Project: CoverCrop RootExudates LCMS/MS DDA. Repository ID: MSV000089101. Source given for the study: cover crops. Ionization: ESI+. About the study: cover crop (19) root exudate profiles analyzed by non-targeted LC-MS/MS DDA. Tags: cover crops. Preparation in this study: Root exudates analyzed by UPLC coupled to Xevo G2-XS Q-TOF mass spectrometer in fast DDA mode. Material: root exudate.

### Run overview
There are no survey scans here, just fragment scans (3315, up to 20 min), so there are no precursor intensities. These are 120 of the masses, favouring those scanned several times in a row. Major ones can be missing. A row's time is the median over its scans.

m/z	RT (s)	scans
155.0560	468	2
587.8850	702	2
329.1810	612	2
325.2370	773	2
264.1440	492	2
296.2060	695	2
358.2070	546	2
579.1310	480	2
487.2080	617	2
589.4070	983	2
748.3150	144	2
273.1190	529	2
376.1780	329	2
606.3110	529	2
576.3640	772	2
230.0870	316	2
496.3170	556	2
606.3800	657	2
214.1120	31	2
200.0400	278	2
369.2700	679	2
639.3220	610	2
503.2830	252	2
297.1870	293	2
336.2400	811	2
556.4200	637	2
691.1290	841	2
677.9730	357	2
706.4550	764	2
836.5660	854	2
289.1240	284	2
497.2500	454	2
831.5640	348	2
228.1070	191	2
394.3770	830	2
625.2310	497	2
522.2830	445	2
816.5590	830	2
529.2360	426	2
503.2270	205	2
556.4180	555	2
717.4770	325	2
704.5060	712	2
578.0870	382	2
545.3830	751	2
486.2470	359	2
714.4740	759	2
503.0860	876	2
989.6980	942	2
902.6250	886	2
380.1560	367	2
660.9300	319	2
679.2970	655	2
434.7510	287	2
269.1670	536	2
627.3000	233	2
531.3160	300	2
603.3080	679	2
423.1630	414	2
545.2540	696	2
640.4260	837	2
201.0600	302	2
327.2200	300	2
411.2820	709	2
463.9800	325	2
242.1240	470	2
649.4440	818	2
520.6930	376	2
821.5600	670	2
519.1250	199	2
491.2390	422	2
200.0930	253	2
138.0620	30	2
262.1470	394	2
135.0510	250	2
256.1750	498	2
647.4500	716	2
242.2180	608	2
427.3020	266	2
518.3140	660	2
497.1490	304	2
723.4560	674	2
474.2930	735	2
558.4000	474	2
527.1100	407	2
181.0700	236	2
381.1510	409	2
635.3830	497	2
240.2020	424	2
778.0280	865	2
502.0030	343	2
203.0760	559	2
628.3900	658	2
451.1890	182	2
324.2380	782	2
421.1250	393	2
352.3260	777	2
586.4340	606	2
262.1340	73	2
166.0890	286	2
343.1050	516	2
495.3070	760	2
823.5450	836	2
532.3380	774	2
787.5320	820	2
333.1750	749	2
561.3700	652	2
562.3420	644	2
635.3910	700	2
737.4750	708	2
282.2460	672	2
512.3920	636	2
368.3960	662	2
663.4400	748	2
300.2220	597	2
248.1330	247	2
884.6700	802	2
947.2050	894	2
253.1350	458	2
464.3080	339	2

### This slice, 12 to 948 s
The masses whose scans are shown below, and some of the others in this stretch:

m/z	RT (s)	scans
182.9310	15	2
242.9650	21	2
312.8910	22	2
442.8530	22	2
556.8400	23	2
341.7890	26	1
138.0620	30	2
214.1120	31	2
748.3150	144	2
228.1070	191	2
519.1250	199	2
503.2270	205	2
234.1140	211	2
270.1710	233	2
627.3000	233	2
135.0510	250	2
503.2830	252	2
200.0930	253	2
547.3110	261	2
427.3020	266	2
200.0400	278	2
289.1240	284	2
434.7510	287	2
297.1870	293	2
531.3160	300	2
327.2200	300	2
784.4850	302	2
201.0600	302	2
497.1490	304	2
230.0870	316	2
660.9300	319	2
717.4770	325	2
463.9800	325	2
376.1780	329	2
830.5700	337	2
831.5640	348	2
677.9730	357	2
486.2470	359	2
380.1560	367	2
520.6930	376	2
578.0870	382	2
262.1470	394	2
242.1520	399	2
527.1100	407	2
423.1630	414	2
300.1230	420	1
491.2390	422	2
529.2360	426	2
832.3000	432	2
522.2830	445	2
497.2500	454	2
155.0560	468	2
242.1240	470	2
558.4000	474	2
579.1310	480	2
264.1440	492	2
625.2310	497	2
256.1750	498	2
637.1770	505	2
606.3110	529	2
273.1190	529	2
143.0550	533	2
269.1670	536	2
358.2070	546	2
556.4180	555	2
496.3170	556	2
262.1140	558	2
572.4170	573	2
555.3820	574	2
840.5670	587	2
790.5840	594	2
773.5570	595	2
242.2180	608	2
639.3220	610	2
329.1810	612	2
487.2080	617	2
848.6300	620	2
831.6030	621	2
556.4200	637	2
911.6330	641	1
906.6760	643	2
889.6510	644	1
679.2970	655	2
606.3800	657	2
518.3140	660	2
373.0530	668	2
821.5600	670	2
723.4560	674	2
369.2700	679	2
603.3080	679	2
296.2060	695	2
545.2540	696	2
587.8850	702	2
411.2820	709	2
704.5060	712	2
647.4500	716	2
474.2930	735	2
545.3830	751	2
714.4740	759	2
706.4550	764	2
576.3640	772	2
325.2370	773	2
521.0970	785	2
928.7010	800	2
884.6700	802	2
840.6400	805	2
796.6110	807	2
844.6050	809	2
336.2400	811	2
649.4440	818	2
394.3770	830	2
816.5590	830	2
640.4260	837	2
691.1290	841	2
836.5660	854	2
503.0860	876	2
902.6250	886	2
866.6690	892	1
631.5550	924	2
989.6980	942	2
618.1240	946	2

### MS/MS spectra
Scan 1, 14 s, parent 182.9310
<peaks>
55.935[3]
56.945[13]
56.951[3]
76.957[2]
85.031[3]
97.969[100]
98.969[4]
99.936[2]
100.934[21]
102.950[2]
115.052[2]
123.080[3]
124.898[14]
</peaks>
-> Likely inorganic or metal-containing ion. Estimated probability 0.80.

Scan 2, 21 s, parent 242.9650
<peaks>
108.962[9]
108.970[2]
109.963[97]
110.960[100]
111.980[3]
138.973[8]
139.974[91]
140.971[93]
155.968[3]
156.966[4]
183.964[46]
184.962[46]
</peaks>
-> Likely inorganic or metal-containing ion. Estimated probability 0.80.

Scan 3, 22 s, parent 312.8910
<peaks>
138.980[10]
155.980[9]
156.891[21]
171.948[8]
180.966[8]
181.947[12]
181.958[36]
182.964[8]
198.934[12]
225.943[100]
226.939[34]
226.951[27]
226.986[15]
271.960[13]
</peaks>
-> Likely inorganic or metal-containing ion. Estimated probability 0.65.

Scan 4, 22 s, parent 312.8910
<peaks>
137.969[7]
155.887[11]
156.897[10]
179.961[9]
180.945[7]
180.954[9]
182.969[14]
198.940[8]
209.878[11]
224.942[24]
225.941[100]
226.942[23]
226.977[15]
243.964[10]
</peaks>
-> Likely inorganic or metal-containing ion. Estimated probability 0.65.

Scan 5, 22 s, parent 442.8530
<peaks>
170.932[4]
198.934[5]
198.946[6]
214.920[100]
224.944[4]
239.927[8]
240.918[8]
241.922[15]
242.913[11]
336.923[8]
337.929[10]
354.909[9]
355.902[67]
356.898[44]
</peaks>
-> Likely inorganic or metal-containing ion. Estimated probability 0.80.

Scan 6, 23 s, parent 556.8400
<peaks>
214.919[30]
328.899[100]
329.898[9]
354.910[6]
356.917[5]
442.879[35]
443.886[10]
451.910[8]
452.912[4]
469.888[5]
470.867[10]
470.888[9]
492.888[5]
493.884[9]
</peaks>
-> Likely inorganic or metal-containing ion. Estimated probability 0.80.

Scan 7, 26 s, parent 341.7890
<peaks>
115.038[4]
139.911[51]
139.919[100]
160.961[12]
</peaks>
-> Likely inorganic or metal-containing ion. Estimated probability 0.65.

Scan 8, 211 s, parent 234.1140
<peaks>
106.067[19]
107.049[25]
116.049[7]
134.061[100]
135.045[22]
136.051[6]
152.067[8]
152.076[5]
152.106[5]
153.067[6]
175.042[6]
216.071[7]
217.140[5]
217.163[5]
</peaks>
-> Ion formula probably C13H16NO3+. Estimated probability 0.50.
Assigned peaks:
  107.049 = C7H7O+
  116.049 = C8H6N+
  134.061 = C8H8NO+
  135.045 = C8H7O2+
  152.106 = C9H14NO+

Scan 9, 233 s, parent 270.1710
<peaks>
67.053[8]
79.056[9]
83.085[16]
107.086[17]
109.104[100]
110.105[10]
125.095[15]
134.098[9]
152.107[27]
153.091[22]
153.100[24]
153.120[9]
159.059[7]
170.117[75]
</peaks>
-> Ion formula probably C14H24NO4+. Estimated probability 0.59.
Assigned peaks:
  67.053 = C5H7+
  83.085 = C6H11+
  107.086 = C8H11+
  125.095 = C8H13O+
  134.098 = C9H12N+
  152.107 = C9H14NO+
  153.091 = C9H13O2+
  170.117 = C9H16NO2+

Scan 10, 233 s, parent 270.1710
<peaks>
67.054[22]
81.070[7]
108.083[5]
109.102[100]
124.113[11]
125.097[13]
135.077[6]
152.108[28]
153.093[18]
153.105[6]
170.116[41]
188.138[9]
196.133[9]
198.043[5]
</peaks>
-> Ion formula probably C14H24NO4+. Estimated probability 0.57.
Assigned peaks:
  67.054 = C5H7+
  81.070 = C6H9+
  109.102 = C8H13+
  124.113 = C8H14N+
  125.097 = C8H13O+
  152.108 = C9H14NO+
  170.116 = C9H16NO2+
  196.133 = C11H18NO2+

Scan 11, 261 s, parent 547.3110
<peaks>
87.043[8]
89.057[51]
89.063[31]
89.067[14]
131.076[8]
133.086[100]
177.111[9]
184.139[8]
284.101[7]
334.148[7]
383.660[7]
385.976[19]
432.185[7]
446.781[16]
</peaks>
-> Ion formula probably C27H47O11+. Much of the strong signal is not assigned to this ion.

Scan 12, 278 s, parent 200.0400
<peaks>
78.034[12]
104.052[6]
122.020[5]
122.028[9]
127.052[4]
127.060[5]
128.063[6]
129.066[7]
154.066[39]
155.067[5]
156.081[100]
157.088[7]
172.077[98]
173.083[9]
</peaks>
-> Probably not a sample metabolite as such: calcium adduct ion, CaC5H12N4S+. Estimated probability 0.50.

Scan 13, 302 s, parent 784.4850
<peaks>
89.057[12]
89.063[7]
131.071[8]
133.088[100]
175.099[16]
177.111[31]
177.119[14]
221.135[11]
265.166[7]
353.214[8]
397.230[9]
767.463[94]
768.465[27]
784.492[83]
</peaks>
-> Likely formula C34H70O18 ([M+NH4]+, ion C34H74NO18+). Estimated probability 0.78. Class: Organooxygen compounds.
Assigned peaks:
  131.071 = C6H11O3+
  133.088 = C6H13O3+
  177.111 = C8H17O4+
  265.166 = C12H25O6+
  767.463 = C34H71O18+
  784.492 = C34H74NO18+ precursor

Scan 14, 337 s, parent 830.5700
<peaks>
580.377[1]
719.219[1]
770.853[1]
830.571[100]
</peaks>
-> Ion formula probably C48H81NO8P+.

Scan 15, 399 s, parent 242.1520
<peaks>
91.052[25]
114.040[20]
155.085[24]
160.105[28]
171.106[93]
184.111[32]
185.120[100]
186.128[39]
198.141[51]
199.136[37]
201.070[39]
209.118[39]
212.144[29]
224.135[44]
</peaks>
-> Ion formula probably C16H20NO+. Estimated probability 0.59.
Assigned peaks:
  155.085 = C12H11+
  184.111 = C13H14N+
  186.128 = C13H16N+
  212.144 = C15H18N+

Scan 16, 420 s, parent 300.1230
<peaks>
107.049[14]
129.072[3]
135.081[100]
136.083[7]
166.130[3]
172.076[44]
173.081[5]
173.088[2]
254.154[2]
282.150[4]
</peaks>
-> Ion formula probably C17H18NO4+. Estimated probability 0.63.
Candidates for C17H17NO4 [M+H]+, with the chance of each:
  2-[2-(4-methoxyphenyl)ethylcarbamoyl]benzoic acid, COc1ccc(CCNC(=O)c2ccccc2C(=O)O)cc1 0.17
  COc1ccc(CCNC(=O)c2ccc3c(c2)OCO3)cc1 0.04
  not listed 0.79
Assigned peaks:
  107.049 = C7H7O+
  135.081 = C9H11O+
  172.076 = C11H10NO+

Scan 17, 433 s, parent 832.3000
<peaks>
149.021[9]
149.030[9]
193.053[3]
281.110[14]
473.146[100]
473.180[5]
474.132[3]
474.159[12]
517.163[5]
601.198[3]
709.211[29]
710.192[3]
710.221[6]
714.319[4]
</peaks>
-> Likely formula C40H46O18 ([M+NH4]+, ion C40H50NO18+). This scan alone may not settle the call. Estimated probability 0.76.
Candidates for C40H46O18 [M+NH4]+, with the chance of each:
  O=C(OCCOCCO)c1ccc(C(=O)OCCOCCOC(=O)c2ccc(C(=O)OCCOCCOC(=O)c3ccc(C(=O)OCCOCCO)cc3)cc2)cc1 0.27
  O=C(OCCOCCOCCO)c1ccc(C(=O)OCCOC(=O)c2ccc(C(=O)OCCOC(=O)c3ccc(C(=O)OCCOCCOCCO)cc3)cc2)cc1 (in silico) 0.03
  not listed 0.70
Assigned peaks:
  473.180 = C25H29O9+

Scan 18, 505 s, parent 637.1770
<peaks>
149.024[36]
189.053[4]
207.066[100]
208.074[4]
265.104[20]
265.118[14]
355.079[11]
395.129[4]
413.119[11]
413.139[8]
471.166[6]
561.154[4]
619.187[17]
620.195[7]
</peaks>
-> Ion formula probably C29H33O16+. Estimated probability 0.55.
Assigned peaks:
  149.024 = C8H5O3+
  189.053 = C11H9O3+
  207.066 = C11H11O4+
  265.104 = C21H13+
  355.079 = C19H15O7+
  395.129 = C26H19O4+
  413.139 = C26H21O5+

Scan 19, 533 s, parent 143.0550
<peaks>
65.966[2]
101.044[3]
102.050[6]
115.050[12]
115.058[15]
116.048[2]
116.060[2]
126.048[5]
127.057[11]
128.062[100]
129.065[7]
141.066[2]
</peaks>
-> Ion formula probably C4H7N4O2+. Much of the strong signal is not assigned to this ion.

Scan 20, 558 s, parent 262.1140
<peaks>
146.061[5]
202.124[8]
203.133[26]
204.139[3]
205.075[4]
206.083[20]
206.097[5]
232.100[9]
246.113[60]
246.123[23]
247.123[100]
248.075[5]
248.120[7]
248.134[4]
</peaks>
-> Probably not a sample metabolite as such: calcium adduct ion, CaC10H24NO2S+. Estimated probability 0.55.

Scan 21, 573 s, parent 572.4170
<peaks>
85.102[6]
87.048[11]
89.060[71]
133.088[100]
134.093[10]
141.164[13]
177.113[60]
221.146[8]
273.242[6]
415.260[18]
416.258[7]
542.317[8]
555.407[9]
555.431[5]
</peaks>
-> Ion formula probably C31H58NO8+. This scan alone may not settle the call. Estimated probability 0.80.
Assigned peaks:
  85.102 = C6H13+
  141.164 = C10H21+
  273.242 = C16H33O3+

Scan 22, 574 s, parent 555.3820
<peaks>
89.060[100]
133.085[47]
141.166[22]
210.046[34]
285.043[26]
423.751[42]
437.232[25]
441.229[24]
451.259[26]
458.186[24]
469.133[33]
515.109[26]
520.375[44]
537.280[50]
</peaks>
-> Ion formula probably C27H51N6O6+. The call may need more than this one scan.

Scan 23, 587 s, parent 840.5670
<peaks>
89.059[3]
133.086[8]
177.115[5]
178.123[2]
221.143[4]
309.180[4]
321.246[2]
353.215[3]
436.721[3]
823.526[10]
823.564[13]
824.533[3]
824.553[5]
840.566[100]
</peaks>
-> Ion formula probably C42H82NO15+. This scan alone may not settle the call. Estimated probability 0.82.
Assigned peaks:
  89.059 = C4H9O2+
  133.086 = C6H13O3+
  178.123 = C11H16NO+
  353.215 = C16H33O8+
  824.533 = C41H78NO15+
  840.566 = C42H82NO15+ precursor

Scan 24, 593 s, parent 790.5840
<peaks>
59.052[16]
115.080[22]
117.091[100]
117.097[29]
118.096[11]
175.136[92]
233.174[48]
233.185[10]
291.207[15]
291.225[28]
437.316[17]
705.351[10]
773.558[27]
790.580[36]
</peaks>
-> Ion formula probably C39H84NO14+. Estimated probability 0.74.
Assigned peaks:
  117.091 = C6H13O2+
  233.174 = C12H25O4+
  773.558 = C39H81O14+
  790.580 = C39H84NO14+ precursor

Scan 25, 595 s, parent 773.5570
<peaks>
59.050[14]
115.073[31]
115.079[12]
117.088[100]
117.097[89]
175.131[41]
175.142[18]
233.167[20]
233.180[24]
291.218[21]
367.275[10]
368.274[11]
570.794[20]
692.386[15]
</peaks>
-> Ion formula probably C39H81O14+. This ion alone may not settle the call. Much of the strong signal is not assigned to this ion.

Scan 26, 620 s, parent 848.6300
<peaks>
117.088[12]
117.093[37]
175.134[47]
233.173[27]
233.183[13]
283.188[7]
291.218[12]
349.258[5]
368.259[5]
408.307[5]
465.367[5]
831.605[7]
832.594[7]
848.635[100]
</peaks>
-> Ion formula probably C42H90NO15+. Estimated probability 0.57.
Candidates for C42H86O15 [M+NH4]+, with the chance of each:
  CC(O)COC(C)COC(C)COC(C)COC(C)COC(C)COC(C)COC(C)COC(C)COC(C)COC(C)COC(C)COC(C)COC(C)CO 0.20
  not listed 0.80
Assigned peaks:
  175.134 = C9H19O3+
  233.173 = C12H25O4+
  283.188 = C16H27O4+
  291.218 = C15H31O5+
  349.258 = C18H37O6+
  368.259 = C24H34NO2+
  831.605 = C42H87O15+
  832.594 = C41H86NO15+
  848.635 = C42H90NO15+ precursor

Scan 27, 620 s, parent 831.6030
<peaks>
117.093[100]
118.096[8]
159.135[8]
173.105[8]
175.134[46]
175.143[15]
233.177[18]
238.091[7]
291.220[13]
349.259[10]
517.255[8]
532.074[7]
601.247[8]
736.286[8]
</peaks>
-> Likely formula C42H86O15 ([M+H]+, ion C42H87O15+). Much of the strong signal is not assigned to this ion.

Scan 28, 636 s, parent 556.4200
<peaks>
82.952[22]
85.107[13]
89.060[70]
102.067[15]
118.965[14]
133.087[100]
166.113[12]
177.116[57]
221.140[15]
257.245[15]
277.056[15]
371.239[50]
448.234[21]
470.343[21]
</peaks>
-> Ion formula probably C31H58NO7+. Estimated probability 0.54.
Assigned peaks:
  371.239 = C20H35O6+

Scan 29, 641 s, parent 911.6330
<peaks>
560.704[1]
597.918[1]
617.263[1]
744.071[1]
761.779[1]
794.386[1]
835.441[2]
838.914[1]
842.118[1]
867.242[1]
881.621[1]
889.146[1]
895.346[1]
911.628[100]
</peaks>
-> Ion formula probably C45H92NaO16+. This ion alone may not settle the call.

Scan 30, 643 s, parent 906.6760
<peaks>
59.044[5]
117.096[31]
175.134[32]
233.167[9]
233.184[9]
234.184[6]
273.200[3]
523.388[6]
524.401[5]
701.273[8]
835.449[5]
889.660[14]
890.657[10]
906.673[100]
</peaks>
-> Ion formula probably C45H96NO16+. This scan alone may not settle the call.

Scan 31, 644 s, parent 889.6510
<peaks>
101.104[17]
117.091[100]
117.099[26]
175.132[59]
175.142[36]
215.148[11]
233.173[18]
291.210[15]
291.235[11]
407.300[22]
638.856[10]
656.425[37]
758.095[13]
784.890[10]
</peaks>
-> [M+H]+ of C45H92O16; best candidate, uncertain: CC(O)COC(C)COC(C)COC(C)COC(C)COC(C)COC(C)COC(C)COC(C)COC(C)COC(C)COC(C)COC(C)COC(C)COC(C)CO. This scan alone may not settle the call. Estimated probability 0.66.
Candidates for C45H92O16 [M+H]+, with the chance of each:
  CC(O)COC(C)COC(C)COC(C)COC(C)COC(C)COC(C)COC(C)COC(C)COC(C)COC(C)COC(C)COC(C)COC(C)COC(C)CO 0.66
  not listed 0.34
Assigned peaks:
  117.091 = C6H13O2+
  175.132 = C9H19O3+
  233.173 = C12H25O4+
  291.210 = C22H27+
  291.235 = C19H31O2+
  407.300 = C21H43O7+

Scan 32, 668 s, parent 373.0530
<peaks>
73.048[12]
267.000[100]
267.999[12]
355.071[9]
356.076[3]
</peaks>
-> Likely siloxane background ion. Estimated probability 0.95.

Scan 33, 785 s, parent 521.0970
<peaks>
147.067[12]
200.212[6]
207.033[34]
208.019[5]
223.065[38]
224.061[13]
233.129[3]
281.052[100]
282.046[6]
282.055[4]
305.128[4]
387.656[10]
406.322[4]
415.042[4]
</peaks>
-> Likely siloxane background ion. Estimated probability 0.95.

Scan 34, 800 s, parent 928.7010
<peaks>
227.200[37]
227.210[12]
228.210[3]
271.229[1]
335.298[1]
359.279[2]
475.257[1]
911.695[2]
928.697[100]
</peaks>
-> Ion formula probably C48H98NO15+. This scan alone may not settle the call. Estimated probability 0.66.
Candidates for C48H94O15 [M+NH4]+, with the chance of each:
  CCCCCCCCCCCC(=O)OCCOCCOCCOCCOCCOCCOCCOCCOCCOCCOCCOCCOC(=O)CCCCCCCCCCC 0.26
  not listed 0.74
Assigned peaks:
  227.200 = C14H27O2+
  359.279 = C20H39O5+
  928.697 = C48H98NO15+ precursor

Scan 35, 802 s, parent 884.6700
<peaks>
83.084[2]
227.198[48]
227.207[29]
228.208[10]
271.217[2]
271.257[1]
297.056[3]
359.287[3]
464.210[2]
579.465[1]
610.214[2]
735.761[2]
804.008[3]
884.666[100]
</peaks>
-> Ion formula probably C46H94NO14+. This scan alone may not settle the call.

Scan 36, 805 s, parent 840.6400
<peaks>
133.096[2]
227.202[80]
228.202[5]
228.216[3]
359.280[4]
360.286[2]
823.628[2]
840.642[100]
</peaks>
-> Likely CCCCCCCCCCCC(=O)OCCOCCOCCOCCOCCOCCOCCOCCOCCOCCOC(=O)CCCCCCCCCCC or a close isomer (C44H86O13, [M+NH4]+). Estimated probability 0.79.
Assigned peaks:
  227.202 = C14H27O2+
  359.280 = C20H39O5+
  840.642 = C44H90NO13+ precursor

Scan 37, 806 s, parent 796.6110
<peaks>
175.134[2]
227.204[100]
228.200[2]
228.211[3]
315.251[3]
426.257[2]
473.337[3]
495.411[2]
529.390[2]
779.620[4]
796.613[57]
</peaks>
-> Composition C42H86NO12+; not identified further. Much of the strong signal is not assigned to this ion.

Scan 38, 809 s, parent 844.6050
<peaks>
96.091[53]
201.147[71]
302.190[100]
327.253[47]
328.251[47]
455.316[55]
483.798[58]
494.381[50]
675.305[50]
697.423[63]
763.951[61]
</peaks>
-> Ion formula probably C46H87NO10P+.

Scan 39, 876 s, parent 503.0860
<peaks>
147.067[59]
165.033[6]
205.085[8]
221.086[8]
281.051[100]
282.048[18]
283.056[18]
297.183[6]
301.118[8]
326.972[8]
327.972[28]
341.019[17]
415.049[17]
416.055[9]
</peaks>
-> Likely siloxane background ion. Estimated probability 0.95.

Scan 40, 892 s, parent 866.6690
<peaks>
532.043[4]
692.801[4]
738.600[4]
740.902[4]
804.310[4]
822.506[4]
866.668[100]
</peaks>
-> Ion formula probably C48H93NNaO10+. This ion alone may not settle the call.

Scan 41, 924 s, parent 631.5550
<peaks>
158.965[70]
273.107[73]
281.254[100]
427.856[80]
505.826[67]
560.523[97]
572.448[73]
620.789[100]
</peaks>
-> Likely inorganic or metal-containing ion. Estimated probability 0.65.

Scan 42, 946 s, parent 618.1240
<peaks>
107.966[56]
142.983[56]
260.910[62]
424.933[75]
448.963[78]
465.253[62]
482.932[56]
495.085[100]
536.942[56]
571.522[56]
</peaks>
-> Likely inorganic or metal-containing ion. Estimated probability 0.65.

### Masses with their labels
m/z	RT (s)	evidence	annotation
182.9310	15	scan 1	probably an inorganic or metal-containing ion
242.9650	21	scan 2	probably an inorganic or metal-containing ion
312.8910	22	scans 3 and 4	probably an inorganic or metal-containing ion
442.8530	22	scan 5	probably an inorganic or metal-containing ion
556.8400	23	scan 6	probably an inorganic or metal-containing ion
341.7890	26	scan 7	probably an inorganic or metal-containing ion
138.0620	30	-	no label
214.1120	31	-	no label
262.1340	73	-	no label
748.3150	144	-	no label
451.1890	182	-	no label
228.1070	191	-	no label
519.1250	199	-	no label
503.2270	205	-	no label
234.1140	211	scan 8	tentatively C13H16NO3+
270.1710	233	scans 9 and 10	tentatively C14H24NO4+
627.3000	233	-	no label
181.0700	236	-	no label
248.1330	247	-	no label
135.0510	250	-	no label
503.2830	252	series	probably an ethoxylated polymer, one of a series with steps of C2H4O
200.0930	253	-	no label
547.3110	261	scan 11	tentatively C27H47O11+ (the spectrum may be mixed), in a PEG-type series, so probably a contaminant
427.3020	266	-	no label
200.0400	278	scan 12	probably a calcium adduct ion
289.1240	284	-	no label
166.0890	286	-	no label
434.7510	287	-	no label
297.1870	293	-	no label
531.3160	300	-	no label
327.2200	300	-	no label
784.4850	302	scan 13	probably C34H70O18 [M+NH4]+, in a PEG-type series, so probably a contaminant
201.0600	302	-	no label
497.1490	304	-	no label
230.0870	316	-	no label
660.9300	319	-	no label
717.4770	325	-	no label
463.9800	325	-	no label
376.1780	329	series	probably an ethoxylated polymer, one of a series with steps of C2H4O
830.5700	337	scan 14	tentatively C48H81NO8P+
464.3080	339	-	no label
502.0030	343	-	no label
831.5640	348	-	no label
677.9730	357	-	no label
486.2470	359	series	probably an ethoxylated polymer, one of a series with steps of C2H4O
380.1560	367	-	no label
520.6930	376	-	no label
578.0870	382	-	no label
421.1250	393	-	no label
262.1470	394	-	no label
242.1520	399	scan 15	tentatively C16H20NO+
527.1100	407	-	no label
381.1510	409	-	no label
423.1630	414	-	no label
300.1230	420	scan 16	tentatively C17H18NO4+
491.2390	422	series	probably an ethoxylated polymer, one of a series with steps of C2H4O
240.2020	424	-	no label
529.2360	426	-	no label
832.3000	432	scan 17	probably C40H46O18 [M+NH4]+
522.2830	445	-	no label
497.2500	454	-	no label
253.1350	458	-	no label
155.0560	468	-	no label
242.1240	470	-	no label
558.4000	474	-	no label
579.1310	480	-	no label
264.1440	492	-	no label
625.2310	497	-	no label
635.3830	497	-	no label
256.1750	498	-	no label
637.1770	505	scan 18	tentatively C29H33O16+
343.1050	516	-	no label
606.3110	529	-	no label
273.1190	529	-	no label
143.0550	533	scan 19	tentatively C4H7N4O2+ (the spectrum may be mixed)
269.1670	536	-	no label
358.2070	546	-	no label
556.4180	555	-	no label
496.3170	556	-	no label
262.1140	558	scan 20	probably a calcium adduct ion
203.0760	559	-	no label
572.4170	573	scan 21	tentatively C31H58NO8+, in a PEG-type series, so probably a contaminant
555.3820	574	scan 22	tentatively C27H51N6O6+
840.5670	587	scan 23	tentatively C42H82NO15+, in a PEG-type series, so probably a contaminant
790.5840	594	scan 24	tentatively C39H84NO14+
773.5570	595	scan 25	tentatively C39H81O14+ (the spectrum may be mixed)
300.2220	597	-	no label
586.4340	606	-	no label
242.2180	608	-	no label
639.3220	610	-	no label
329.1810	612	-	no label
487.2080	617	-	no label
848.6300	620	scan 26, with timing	probably [M+NH4]+ of the molecule that gives 831.6030 (C42H86O15)
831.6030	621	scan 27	probably C42H86O15 [M+H]+ (the spectrum may be mixed)
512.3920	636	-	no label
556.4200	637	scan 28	tentatively C31H58NO7+
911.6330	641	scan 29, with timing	probably [M+Na]+ of the molecule that gives 889.6510 (C45H92O16), usually a lab contaminant
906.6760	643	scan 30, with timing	probably [M+NH4]+ of the molecule that gives 889.6510 (C45H92O16), usually a lab contaminant
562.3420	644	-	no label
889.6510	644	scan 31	tentatively CC(O)COC(C)COC(C)COC(C)COC(C)COC(C)COC(C)COC(C)COC(C)COC(C)COC(C)COC(C)COC(C)COC(C)COC(C)CO, C45H92O16 [M+H]+, usually a lab contaminant
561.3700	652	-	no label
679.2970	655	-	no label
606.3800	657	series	probably an ethoxylated polymer, one of a series with steps of C2H4O
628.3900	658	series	probably an ethoxylated polymer, one of a series with steps of C2H4O
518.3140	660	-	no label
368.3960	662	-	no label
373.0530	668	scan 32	probably a siloxane background ion
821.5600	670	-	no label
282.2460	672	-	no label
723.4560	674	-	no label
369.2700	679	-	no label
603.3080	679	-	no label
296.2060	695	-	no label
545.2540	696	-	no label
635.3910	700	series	probably an ethoxylated polymer, one of a series with steps of C2H4O
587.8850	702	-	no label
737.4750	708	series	probably an ethoxylated polymer, one of a series with steps of C2H4O
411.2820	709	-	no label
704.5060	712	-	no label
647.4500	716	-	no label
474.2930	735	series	probably an ethoxylated polymer, one of a series with steps of C2H4O
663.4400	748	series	probably an ethoxylated polymer, one of a series with steps of C2H4O
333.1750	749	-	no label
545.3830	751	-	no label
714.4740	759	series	probably an ethoxylated polymer, one of a series with steps of C2H4O
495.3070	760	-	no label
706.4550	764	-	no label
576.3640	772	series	probably an ethoxylated polymer, one of a series with steps of C2H4O
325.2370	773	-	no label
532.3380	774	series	probably an ethoxylated polymer, one of a series with steps of C2H4O
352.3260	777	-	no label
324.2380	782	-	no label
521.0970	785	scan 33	probably a siloxane background ion
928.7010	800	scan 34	tentatively C48H98NO15+
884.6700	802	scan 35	tentatively C46H94NO14+
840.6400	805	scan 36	likely CCCCCCCCCCCC(=O)OCCOCCOCCOCCOCCOCCOCCOCCOCCOCCOC(=O)CCCCCCCCCCC or an isomer, C44H86O13 [M+NH4]+, usually a lab contaminant
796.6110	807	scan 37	probably C42H86NO12+ (the spectrum may be mixed)
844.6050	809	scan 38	tentatively C46H87NO10P+
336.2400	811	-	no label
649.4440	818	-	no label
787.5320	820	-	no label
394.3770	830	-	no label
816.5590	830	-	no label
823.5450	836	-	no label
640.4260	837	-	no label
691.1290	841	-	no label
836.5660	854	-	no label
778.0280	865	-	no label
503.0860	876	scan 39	probably a siloxane background ion
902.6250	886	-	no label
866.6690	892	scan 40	tentatively C48H93NNaO10+
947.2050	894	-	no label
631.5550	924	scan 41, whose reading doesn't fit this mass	no label
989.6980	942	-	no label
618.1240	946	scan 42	probably an inorganic or metal-containing ion
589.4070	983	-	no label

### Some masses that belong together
- At 621 s, 2 masses probably come from one molecule, C42H86O15: 831.6030 [M+H]+ and 848.6300 [M+NH4]+.
- At 644 s, 3 masses probably come from one molecule, tentatively CC(O)COC(C)COC(C)COC(C)COC(C)COC(C)COC(C)COC(C)COC(C)COC(C)COC(C)COC(C)COC(C)COC(C)COC(C)CO (C45H92O16), usually a lab contaminant: 889.6510 [M+H]+, 911.6330 [M+Na]+ and 906.6760 [M+NH4]+.